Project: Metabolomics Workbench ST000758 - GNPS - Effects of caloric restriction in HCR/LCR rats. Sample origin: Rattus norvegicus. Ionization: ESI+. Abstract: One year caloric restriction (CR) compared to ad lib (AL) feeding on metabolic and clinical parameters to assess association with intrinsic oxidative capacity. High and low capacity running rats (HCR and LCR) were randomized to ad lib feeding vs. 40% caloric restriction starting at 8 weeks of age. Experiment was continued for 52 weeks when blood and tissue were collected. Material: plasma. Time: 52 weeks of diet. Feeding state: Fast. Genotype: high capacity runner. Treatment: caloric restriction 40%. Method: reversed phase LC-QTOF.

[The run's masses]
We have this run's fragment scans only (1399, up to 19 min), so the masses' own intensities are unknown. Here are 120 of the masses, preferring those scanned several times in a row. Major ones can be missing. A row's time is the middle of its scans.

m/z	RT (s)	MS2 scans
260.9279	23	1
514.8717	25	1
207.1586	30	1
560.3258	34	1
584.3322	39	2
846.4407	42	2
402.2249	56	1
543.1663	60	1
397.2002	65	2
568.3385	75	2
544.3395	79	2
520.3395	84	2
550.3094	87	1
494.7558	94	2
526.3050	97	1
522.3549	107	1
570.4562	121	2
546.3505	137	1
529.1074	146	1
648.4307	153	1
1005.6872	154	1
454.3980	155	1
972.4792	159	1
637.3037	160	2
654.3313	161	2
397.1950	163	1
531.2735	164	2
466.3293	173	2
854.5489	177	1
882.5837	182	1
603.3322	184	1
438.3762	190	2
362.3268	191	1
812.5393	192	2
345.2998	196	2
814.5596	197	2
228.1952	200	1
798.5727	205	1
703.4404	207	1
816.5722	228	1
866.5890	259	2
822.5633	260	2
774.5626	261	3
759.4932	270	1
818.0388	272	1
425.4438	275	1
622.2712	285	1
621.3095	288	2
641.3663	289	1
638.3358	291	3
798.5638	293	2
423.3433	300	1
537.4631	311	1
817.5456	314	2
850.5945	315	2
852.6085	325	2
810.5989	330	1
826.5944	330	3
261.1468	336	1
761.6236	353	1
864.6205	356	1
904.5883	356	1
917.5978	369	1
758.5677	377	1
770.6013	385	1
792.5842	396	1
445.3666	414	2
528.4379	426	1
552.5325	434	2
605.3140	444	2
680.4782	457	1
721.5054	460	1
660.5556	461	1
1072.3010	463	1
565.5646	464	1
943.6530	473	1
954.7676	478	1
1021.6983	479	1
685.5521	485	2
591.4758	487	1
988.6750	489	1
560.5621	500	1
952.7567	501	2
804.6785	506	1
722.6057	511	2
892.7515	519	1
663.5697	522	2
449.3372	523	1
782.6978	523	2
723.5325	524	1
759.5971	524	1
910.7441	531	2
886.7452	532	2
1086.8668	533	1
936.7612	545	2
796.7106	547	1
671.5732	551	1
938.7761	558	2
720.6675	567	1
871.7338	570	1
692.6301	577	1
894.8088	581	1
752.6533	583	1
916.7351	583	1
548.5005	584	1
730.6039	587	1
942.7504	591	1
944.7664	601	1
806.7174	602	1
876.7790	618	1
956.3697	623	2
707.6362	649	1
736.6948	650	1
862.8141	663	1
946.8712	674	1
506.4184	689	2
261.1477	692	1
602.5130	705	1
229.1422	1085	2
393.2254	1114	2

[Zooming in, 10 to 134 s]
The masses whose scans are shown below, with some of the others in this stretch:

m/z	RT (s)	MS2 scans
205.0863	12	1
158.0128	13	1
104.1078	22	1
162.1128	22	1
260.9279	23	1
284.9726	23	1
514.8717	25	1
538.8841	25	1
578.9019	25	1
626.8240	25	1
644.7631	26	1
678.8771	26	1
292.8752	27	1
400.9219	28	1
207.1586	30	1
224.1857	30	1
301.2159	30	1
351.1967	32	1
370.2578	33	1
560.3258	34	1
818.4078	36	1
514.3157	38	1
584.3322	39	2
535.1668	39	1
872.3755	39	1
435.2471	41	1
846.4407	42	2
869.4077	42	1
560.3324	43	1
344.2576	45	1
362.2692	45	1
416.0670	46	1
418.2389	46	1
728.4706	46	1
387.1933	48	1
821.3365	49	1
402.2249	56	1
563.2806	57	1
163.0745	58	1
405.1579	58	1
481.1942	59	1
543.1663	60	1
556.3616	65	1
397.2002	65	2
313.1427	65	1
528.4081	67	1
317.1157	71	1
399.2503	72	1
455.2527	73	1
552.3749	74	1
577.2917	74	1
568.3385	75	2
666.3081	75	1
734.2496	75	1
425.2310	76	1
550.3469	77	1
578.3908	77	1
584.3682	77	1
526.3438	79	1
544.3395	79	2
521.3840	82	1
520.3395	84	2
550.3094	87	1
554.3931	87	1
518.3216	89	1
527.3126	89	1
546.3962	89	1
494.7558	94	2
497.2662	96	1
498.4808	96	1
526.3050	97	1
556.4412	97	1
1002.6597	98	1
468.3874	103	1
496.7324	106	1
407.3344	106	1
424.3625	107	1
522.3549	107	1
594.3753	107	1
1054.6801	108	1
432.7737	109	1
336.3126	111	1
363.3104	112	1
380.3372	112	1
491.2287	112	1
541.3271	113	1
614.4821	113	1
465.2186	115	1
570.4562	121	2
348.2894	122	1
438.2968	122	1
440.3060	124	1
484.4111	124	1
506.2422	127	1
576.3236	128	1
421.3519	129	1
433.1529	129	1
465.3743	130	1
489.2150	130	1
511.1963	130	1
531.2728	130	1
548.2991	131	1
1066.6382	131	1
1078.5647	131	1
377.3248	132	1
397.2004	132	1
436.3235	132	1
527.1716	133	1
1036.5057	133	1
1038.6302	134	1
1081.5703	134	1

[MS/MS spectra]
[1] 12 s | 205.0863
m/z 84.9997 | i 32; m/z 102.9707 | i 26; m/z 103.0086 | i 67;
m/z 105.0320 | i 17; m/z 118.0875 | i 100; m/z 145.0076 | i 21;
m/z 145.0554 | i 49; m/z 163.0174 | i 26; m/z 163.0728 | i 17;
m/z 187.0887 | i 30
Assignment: Best ion formula, uncertain: C12H13O3+. A better scan would help confirm this. Some main peaks are unassigned, so the spectrum may be mixed.

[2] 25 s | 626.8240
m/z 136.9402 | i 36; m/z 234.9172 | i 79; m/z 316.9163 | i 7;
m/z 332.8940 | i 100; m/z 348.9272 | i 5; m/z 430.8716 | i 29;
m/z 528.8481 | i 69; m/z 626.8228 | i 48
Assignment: Reads as inorganic or metal-containing ion.

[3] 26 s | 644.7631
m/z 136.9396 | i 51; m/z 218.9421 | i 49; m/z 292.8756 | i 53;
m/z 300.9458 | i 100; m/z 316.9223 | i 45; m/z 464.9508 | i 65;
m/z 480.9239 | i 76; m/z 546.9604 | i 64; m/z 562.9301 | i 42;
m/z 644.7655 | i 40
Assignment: Reads as inorganic or metal-containing ion.

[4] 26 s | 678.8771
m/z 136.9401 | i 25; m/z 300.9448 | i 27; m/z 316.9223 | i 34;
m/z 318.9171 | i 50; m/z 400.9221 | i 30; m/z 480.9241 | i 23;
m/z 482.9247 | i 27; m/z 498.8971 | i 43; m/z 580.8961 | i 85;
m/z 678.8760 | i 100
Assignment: Reads as inorganic or metal-containing ion.

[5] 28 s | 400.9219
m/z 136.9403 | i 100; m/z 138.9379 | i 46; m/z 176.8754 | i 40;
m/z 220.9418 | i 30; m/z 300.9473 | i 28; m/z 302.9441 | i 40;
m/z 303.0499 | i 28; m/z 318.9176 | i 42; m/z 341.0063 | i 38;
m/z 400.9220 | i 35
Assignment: Reads as inorganic or metal-containing ion.

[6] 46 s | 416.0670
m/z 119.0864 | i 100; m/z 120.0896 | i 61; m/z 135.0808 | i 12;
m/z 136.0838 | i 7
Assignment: Small ions: 119.0864 C9H11+.

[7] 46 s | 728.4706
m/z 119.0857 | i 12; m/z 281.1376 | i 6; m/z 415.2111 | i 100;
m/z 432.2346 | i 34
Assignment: Tentative formulas, best first: C42H66NO9+, score 0.11.

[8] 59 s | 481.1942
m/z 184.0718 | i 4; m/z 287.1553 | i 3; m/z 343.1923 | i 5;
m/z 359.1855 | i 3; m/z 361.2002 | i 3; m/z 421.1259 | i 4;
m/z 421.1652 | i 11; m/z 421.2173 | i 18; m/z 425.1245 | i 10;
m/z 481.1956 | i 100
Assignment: Best ion formula, uncertain: C26H34KO6+. Another ion of the same compound would help confirm this.
Fragment ions: 481.1956 C26H34KO6+ precursor | 361.2002 C21H29O5+

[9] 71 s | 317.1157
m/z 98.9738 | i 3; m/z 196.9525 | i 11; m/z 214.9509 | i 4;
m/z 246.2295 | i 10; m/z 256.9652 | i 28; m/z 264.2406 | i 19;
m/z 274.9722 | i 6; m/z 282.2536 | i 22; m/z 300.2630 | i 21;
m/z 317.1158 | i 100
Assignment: Not annotated.

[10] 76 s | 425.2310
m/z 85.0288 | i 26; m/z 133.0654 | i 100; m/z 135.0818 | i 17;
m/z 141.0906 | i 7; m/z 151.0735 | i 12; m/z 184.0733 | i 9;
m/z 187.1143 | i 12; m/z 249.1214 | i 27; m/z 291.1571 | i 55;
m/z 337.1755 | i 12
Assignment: Best ion formula, uncertain: C26H33O5+. A better scan would help confirm this.
Fragment ions: 291.1571 C17H23O4+ | 141.0906 C8H13O2+ | 135.0818 C9H11O+ | 133.0654 C9H9O+ | 85.0288 C4H5O2+

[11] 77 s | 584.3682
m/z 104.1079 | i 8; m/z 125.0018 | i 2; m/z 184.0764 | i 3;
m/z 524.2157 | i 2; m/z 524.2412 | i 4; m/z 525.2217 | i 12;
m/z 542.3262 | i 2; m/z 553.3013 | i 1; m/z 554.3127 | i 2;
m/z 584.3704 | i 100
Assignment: Precursor loses C3H6 to 542.3262. Small ions: 104.1079 C5H14NO+. Often a marker: 104.1079 (choline); isomers are possible.

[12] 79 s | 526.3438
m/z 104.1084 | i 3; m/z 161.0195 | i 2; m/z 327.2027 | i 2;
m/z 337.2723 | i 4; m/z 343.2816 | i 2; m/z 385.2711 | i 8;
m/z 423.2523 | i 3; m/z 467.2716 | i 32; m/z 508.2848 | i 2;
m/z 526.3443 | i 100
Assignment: Precursor loses C3H9N to 467.2716. Small ions: 104.1084 C5H14NO+.

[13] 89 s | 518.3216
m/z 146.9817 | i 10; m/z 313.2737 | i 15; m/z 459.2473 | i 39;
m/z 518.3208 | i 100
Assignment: A weak lead: LPC 16:0, C24H50NO7P, [M+Na]+.
Fragment ions: 518.3208 C24H50NNaO7P+ precursor | 459.2473 C21H41NaO7P+ (loss of C3H9N) | 313.2737 C19H37O3+ | 146.9817 C2H5NaO4P+

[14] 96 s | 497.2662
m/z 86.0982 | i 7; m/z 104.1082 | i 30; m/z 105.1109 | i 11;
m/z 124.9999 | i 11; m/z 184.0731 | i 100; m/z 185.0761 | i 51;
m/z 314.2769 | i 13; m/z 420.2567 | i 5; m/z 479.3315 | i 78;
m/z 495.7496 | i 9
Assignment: Small ions: 104.1082 C5H14NO+, 86.0982 C5H12N+. Often a marker: 104.1082 (choline); isomers are possible.

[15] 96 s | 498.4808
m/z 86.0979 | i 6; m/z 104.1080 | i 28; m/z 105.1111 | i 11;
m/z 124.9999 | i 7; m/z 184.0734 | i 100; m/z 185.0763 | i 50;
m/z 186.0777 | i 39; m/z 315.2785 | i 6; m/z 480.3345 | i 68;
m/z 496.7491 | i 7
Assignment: Small ions: 104.1080 C5H14NO+, 86.0979 C5H12N+. Often a marker: 104.1080 (choline); isomers are possible.

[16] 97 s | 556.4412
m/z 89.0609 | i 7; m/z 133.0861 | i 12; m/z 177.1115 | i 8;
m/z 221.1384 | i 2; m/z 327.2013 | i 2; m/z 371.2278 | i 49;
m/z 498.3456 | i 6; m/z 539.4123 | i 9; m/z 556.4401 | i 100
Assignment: [M+NH4]+ of C28H58O9; probably Octaethylene glycol monododecyl ether, CCCCCCCCCCCCOCCOCCOCCOCCOCCOCCOCCOCCO or a near isomer.
Fragment ions: 556.4401 C28H62NO9+ precursor | 539.4123 C28H59O9+ (loss of NH3) | 371.2278 C16H35O9+ | 327.2013 C14H31O8+ | 221.1384 C10H21O5+ | 177.1115 C8H17O4+ | 133.0861 C6H13O3+ | 89.0609 C4H9O2+

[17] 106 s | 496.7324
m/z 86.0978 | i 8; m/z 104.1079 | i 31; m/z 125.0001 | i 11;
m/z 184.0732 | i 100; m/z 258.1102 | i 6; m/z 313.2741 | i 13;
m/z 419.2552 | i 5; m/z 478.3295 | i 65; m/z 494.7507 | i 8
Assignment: Small ions: 104.1079 C5H14NO+, 86.0978 C5H12N+. Often a marker: 104.1079 (choline); isomers are possible.

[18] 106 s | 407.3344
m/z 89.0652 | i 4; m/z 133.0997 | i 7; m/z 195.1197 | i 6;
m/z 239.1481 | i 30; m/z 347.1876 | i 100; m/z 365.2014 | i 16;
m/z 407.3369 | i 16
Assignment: Best ion formula, uncertain: C22H47O6+. A better scan would help confirm this. Some main peaks are unassigned, so the spectrum may be mixed.

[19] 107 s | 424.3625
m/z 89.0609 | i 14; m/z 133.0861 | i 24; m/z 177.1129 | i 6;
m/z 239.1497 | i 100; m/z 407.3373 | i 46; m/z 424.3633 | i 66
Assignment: [M+NH4]+ of C22H46O6; probably Laureth-5, CCCCCCCCCCCCOCCOCCOCCOCCOCCO or a near isomer.
Fragment ions: 424.3633 C22H50NO6+ precursor | 407.3373 C22H47O6+ (loss of NH3) | 239.1497 C10H23O6+

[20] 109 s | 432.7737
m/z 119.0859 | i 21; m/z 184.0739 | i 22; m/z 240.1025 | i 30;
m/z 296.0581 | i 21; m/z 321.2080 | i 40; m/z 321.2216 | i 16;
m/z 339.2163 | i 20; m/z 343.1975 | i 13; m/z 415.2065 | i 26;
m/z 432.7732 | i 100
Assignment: Small ions: 119.0859 C9H11+.

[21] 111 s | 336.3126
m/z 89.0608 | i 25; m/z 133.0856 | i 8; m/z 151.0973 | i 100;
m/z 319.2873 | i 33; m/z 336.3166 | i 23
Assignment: Precursor loses NH3 to 319.2873. Small ions: 89.0608 C4H9O2+. Often a marker: 89.0608 (polyethylene glycol unit); isomers are possible.

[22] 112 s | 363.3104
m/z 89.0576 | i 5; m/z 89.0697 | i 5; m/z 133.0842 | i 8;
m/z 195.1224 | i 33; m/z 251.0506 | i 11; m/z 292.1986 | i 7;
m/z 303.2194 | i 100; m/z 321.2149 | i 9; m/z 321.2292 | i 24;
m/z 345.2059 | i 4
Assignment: Composition C20H43O5+; not identified further. A better scan would help confirm this. Some main peaks are unassigned, so the spectrum may be mixed.

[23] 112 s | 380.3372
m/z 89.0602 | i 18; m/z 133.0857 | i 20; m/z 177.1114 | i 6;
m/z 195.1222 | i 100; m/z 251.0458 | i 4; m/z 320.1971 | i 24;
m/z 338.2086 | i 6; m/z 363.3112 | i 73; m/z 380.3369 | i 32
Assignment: [M+NH4]+ of C20H42O5; probably 3,6,9,12-Tetraoxatetracosan-1-ol, CCCCCCCCCCCCOCCOCCOCCOCCO or a near isomer.
Fragment ions: 380.3369 C20H46NO5+ precursor | 363.3112 C20H43O5+ (loss of NH3) | 195.1222 C8H19O5+

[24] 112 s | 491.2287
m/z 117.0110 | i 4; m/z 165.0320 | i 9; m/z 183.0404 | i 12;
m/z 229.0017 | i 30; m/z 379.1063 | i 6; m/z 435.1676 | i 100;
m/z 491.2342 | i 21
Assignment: Best ion formula, uncertain: C23H41O7P2+.
Fragment ions: 491.2342 C23H41O7P2+ precursor | 435.1676 C19H33O7P2+ (loss of C4H8) | 379.1063 C15H25O7P2+ | 229.0017 C5H11O6P2+ | 165.0320 C5H10O4P+

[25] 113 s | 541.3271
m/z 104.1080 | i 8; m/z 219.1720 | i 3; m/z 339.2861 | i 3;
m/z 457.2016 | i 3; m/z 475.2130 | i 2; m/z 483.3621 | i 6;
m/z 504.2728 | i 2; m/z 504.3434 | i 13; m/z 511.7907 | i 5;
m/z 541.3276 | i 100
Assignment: Small ions: 104.1080 C5H14NO+. Often a marker: 104.1080 (choline); isomers are possible.

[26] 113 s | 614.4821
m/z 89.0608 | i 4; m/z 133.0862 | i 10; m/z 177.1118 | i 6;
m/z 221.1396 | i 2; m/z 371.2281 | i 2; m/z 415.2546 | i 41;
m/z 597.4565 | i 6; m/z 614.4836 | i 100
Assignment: Likely formula C31H64O10 ([M+NH4]+, ion C31H68NO10+).
Fragment ions: 614.4836 C31H68NO10+ precursor | 597.4565 C31H65O10+ (loss of NH3) | 415.2546 C18H39O10+ | 371.2281 C16H35O9+ | 221.1396 C10H21O5+ | 177.1118 C8H17O4+ | 133.0862 C6H13O3+ | 89.0608 C4H9O2+
Possible structures for C31H64O10 [M+NH4]+ (probability): CCCCCCCCCCCCCOCCOCCOCCOCCOCCOCCOCCOCCOCCO, p=0.05 | CCCCCCCC(CCCCC)OCCOCCOCCOCCOCCOCCOCCOCCOCCO, p=0.05 | CCCCCCCCCCCC(C)OCCOCCOCCOCCOCCOCCOCCOCCOCCO (in silico), p=0.03 | something else, p=0.87

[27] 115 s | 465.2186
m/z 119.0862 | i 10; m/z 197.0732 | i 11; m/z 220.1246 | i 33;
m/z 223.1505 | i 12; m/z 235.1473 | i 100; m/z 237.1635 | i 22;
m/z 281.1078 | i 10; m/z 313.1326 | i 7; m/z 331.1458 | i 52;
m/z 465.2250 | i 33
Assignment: Small ions: 119.0862 C9H11+. Tentative formulas, best first: C27H33N2O3S+, score 0.14.

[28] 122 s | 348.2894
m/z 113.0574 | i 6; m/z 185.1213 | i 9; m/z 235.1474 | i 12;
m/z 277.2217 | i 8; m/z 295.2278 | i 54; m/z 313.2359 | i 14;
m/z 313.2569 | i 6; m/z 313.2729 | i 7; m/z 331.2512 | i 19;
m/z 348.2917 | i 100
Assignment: Best ion formula, uncertain: C22H38NO2+. A better scan would help confirm this.

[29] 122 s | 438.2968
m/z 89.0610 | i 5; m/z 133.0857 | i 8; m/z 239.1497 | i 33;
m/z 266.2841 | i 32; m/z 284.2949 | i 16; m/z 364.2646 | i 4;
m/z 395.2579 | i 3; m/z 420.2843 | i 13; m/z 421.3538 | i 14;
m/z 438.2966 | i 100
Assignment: Best ion formula, uncertain: C21H45NO6P+.
Fragment ions: 438.2966 C21H45NO6P+ precursor | 395.2579 C19H40O6P+ (loss of C2H5N) | 364.2646 C18H39NO4P+ (loss of C3H6O2) | 284.2949 C18H38NO+ | 266.2841 C18H36N+

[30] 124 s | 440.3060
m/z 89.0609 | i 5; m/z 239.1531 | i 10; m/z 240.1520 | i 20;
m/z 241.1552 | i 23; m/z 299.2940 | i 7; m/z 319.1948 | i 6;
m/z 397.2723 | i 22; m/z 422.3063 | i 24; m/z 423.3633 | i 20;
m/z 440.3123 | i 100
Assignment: Small ions: 89.0609 C4H9O2+. Often a marker: 89.0609 (polyethylene glycol unit); isomers are possible.

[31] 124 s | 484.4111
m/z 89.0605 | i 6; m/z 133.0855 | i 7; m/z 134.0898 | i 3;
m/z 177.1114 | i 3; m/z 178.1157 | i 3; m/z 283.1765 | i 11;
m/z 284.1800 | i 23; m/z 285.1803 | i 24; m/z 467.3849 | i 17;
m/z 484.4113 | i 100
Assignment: Precursor loses NH3 to 467.3849. Small ions: 89.0605 C4H9O2+. Often a marker: 89.0605 (polyethylene glycol unit); isomers are possible.

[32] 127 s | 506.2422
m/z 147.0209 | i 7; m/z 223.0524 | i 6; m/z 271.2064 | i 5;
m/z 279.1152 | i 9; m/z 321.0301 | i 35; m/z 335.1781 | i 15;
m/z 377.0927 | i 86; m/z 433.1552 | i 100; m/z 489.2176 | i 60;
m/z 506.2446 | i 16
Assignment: Likely formula C23H38O7P2 ([M+NH4]+, ion C23H42NO7P2+).
Fragment ions: 506.2446 C23H42NO7P2+ precursor | 489.2176 C23H39O7P2+ (loss of NH3) | 433.1552 C19H31O7P2+ (loss of C4H11N) | 377.0927 C15H23O7P2+ | 321.0301 C11H15O7P2+ | 271.2064 C19H27O+ | 223.0524 C11H12O3P+ | 147.0209 C5H8O3P+
Possible structures for C23H38O7P2 [M+NH4]+ (probability): CC(C)(C)c1cc(C(C)(C)C)c(OP2OCC3(CO2)COP(=O)(O)OC3)c(C(C)(C)C)c1 (in silico), p=0.18 | something else, p=0.82

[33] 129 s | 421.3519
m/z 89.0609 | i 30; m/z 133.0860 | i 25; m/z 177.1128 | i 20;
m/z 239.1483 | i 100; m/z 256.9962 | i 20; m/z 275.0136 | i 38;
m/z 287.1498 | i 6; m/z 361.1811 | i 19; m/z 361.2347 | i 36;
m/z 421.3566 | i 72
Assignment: Likely formula C23H48O6 ([M+H]+, ion C23H49O6+). Class: Organooxygen compounds.
Fragment ions: 421.3566 C23H49O6+ precursor | 239.1483 C10H23O6+
Possible structures for C23H48O6 [M+H]+ (probability): 2-[2-[2-[2-(2-tridecoxyethoxy)ethoxy]ethoxy]ethoxy]ethanol, CCCCCCCCCCCCCOCCOCCOCCOCCOCCO, p=0.08 | CCCCCCCCCCCC(C)OCCOCCOCCOCCOCCO (in silico), p=0.04 | something else, p=0.88

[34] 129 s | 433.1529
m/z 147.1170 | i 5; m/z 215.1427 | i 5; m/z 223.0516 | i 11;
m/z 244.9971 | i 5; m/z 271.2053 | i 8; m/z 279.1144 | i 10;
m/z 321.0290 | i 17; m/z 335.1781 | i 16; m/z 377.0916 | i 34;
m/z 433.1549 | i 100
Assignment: Precursor loses C4H8 to 377.0916, H3PO4 to 335.1781.

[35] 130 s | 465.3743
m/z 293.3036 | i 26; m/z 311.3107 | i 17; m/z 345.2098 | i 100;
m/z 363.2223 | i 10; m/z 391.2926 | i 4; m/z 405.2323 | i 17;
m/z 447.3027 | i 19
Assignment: Best ion formula, uncertain: C25H53O7+. Another ion of the same compound would help confirm this. Some main peaks are unassigned, so the spectrum may be mixed.

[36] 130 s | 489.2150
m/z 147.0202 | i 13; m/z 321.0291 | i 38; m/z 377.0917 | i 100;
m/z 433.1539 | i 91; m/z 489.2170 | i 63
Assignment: Appears at about the same time as scan 32, and the two masses fit one molecule, C23H38O7P2, as [M+NH4]+ there and [M+H]+ here. So this ion is probably C23H39O7P2+.
Fragment ions: 489.2170 C23H39O7P2+ precursor | 433.1539 C19H31O7P2+ (loss of C4H8) | 377.0917 C15H23O7P2+ | 321.0291 C11H15O7P2+ | 147.0202 C5H8O3P+

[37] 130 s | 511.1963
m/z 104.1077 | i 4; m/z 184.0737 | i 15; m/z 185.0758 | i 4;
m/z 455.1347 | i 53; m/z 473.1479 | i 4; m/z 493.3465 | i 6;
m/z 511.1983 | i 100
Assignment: Comes out with scan 32, and together they fit one molecule, C23H38O7P2, as [M+NH4]+ there and [M+Na]+ here. That would make the ion C23H38NaO7P2+.
Fragment ions: 511.1983 C23H38NaO7P2+ precursor | 455.1347 C19H30NaO7P2+ (loss of C4H8)

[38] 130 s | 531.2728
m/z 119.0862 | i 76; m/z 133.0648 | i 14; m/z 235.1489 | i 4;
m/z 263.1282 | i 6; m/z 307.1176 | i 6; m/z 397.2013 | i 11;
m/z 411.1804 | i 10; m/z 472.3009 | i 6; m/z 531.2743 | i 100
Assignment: Best ion formula, uncertain: C33H39O6+. Another ion of the same compound would help confirm this.
Fragment ions: 531.2743 C33H39O6+ precursor | 411.1804 C24H27O6+ | 397.2013 C24H29O5+ | 307.1176 C16H19O6+ | 263.1282 C15H19O4+ | 235.1489 C18H19+ | 133.0648 C9H9O+ | 119.0862 C9H11+

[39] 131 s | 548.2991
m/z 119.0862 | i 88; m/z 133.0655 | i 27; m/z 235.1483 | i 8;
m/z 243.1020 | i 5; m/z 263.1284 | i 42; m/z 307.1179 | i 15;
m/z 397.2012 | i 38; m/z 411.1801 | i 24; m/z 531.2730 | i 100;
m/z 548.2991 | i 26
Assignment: Likely formula C33H38O6 ([M+NH4]+, ion C33H42NO6+).
Fragment ions: 548.2991 C33H42NO6+ precursor | 531.2730 C33H39O6+ (loss of NH3) | 411.1801 C24H27O6+ | 397.2012 C24H29O5+ | 307.1179 C16H19O6+ | 263.1284 C15H19O4+ | 243.1020 C15H15O3+ | 235.1483 C18H19+ | 133.0655 C9H9O+ | 119.0862 C9H11+

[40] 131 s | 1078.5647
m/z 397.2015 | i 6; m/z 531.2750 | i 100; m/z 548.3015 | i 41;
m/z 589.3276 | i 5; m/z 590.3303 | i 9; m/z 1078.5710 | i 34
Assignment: Comes out with scan 39, and the two masses fit one molecule, C33H38O6, as [M+NH4]+ there and [2M+NH4]+ here. The ion is then C66H80NO12+.

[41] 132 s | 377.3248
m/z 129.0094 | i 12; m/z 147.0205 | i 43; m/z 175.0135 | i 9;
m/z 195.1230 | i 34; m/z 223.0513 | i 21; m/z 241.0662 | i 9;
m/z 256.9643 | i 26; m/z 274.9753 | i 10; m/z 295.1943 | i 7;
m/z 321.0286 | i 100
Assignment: Best ion formula, uncertain: C21H45O5+.

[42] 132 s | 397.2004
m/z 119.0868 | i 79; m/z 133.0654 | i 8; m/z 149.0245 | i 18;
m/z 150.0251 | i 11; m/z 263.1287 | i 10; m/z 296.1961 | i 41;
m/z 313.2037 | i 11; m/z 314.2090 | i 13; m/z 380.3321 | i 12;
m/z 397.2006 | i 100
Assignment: Likely formula C24H28O5 ([M+H]+, ion C24H29O5+). A better scan would help confirm this.
Fragment ions: 397.2006 C24H29O5+ precursor | 263.1287 C15H19O4+ | 149.0245 C8H5O3+ | 133.0654 C9H9O+ | 119.0868 C9H11+
Possible structures for C24H30O6 [M+H-H2O]+ (probability): Dimethyldibenzylidene sorbitol, Cc1ccc(C2OC3COC(c4ccc(C)c(C)c4)OC3C(C(O)CO)O2)cc1C, p=0.17 | Cc1ccc(C)c(C2OC3COC(c4cc(C)ccc4C)OC3C(C(O)CO)O2)c1, p=0.04 | something else, p=0.79

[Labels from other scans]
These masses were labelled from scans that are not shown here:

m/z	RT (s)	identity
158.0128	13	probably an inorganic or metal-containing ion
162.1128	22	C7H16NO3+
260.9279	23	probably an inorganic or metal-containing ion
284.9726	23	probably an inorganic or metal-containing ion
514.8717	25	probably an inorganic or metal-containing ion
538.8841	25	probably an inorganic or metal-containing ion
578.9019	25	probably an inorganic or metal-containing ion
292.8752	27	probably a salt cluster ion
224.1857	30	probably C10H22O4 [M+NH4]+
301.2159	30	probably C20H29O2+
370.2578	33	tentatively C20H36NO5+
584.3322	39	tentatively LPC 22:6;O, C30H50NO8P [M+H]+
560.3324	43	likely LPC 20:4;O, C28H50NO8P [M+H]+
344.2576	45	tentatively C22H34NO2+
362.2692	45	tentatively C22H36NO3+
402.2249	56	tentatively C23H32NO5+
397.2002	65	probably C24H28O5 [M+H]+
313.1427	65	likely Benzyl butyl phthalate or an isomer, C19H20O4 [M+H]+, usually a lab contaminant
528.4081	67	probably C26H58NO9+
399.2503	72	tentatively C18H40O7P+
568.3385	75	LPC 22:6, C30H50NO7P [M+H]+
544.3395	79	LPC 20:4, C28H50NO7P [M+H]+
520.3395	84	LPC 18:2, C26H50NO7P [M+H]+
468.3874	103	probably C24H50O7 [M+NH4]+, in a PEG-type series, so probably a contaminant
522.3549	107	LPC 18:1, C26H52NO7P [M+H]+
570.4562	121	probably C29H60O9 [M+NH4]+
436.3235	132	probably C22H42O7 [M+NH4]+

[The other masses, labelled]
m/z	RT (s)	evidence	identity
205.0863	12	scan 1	tentatively C12H13O3+ (the spectrum may be mixed)
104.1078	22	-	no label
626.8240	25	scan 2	probably an inorganic or metal-containing ion
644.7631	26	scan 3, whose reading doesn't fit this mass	no label
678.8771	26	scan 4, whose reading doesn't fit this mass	no label
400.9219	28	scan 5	probably an inorganic or metal-containing ion
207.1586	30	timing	probably [M+H]+ of the molecule that gives 224.1857 (C10H22O4)
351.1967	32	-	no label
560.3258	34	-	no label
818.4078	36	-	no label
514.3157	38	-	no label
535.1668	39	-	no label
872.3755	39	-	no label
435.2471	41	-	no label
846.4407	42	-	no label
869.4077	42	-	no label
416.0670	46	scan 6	no label
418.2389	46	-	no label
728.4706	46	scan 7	no label
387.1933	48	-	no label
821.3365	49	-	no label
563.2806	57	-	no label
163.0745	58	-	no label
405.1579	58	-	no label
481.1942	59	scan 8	tentatively C26H34KO6+
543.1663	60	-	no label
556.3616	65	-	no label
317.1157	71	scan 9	no label
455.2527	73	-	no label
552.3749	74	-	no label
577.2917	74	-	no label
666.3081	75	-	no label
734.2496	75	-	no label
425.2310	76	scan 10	tentatively C26H33O5+
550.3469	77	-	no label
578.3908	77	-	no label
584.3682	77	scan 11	no label
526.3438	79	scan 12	no label
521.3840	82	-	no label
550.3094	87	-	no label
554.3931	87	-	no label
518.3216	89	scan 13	tentatively LPC 16:0, C24H50NO7P [M+Na]+
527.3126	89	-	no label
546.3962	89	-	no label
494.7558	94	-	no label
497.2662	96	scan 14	no label
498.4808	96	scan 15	no label
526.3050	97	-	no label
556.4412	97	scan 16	likely Octaethylene glycol monododecyl ether or an isomer, C28H58O9 [M+NH4]+, usually a lab contaminant
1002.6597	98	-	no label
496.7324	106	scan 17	no label
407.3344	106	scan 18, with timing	probably [M+H]+ of the molecule that gives 424.3625 (likely Laureth-5 or an isomer), usually a lab contaminant
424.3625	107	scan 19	likely Laureth-5 or an isomer, C22H46O6 [M+NH4]+, usually a lab contaminant
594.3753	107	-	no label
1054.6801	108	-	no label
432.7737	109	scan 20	no label
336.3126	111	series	likely an ethoxylated polymer, in a series 44.026 Da apart in neutral mass
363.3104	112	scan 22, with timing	probably [M+H]+ of the molecule that gives 380.3372 (likely 3,6,9,12-Tetraoxatetracosan-1-ol or an isomer), usually a lab contaminant
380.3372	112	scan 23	likely 3,6,9,12-Tetraoxatetracosan-1-ol or an isomer, C20H42O5 [M+NH4]+, usually a lab contaminant
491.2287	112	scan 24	tentatively C23H41O7P2+
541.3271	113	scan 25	no label
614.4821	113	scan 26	probably C31H64O10 [M+NH4]+
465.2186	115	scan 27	no label
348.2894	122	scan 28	tentatively C22H38NO2+
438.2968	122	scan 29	tentatively C21H45NO6P+
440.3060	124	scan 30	no label
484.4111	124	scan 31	no label
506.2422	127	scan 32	probably C23H38O7P2 [M+NH4]+
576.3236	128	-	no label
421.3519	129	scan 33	probably C23H48O6 [M+H]+
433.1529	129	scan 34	no label
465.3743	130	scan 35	tentatively C25H53O7+ (the spectrum may be mixed)
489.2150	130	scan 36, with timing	probably [M+H]+ of the molecule that gives 506.2422 (C23H38O7P2)
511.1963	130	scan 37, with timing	probably [M+Na]+ of the molecule that gives 506.2422 (C23H38O7P2)
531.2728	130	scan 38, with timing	probably [M+H]+ of the molecule that gives 548.2991 (C33H38O6)
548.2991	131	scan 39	probably C33H38O6 [M+NH4]+
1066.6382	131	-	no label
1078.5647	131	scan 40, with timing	probably [2M+NH4]+ of the molecule that gives 548.2991 (C33H38O6)
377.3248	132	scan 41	tentatively C21H45O5+
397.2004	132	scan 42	probably C24H28O5 [M+H]+
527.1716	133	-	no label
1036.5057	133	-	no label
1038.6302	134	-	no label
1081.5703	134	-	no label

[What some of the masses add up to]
- At 30 s, 2 masses probably come from one molecule, C10H22O4: 224.1857 [M+NH4]+ and 207.1586 [M+H]+.
- At 107 s, 2 masses probably come from one molecule, likely Laureth-5 or an isomer (C22H46O6), usually a lab contaminant: 424.3625 [M+NH4]+ and 407.3344 [M+H]+.
- At 112 s, 2 masses probably come from one molecule, likely 3,6,9,12-Tetraoxatetracosan-1-ol or an isomer (C20H42O5), usually a lab contaminant: 380.3372 [M+NH4]+ and 363.3104 [M+H]+.
- At 127 s, 3 masses probably come from one molecule, C23H38O7P2: 506.2422 [M+NH4]+, 489.2150 [M+H]+ and 511.1963 [M+Na]+.
- At 131 s, 3 masses probably come from one molecule, C33H38O6: 548.2991 [M+NH4]+, 531.2728 [M+H]+ and 1078.5647 [2M+NH4]+.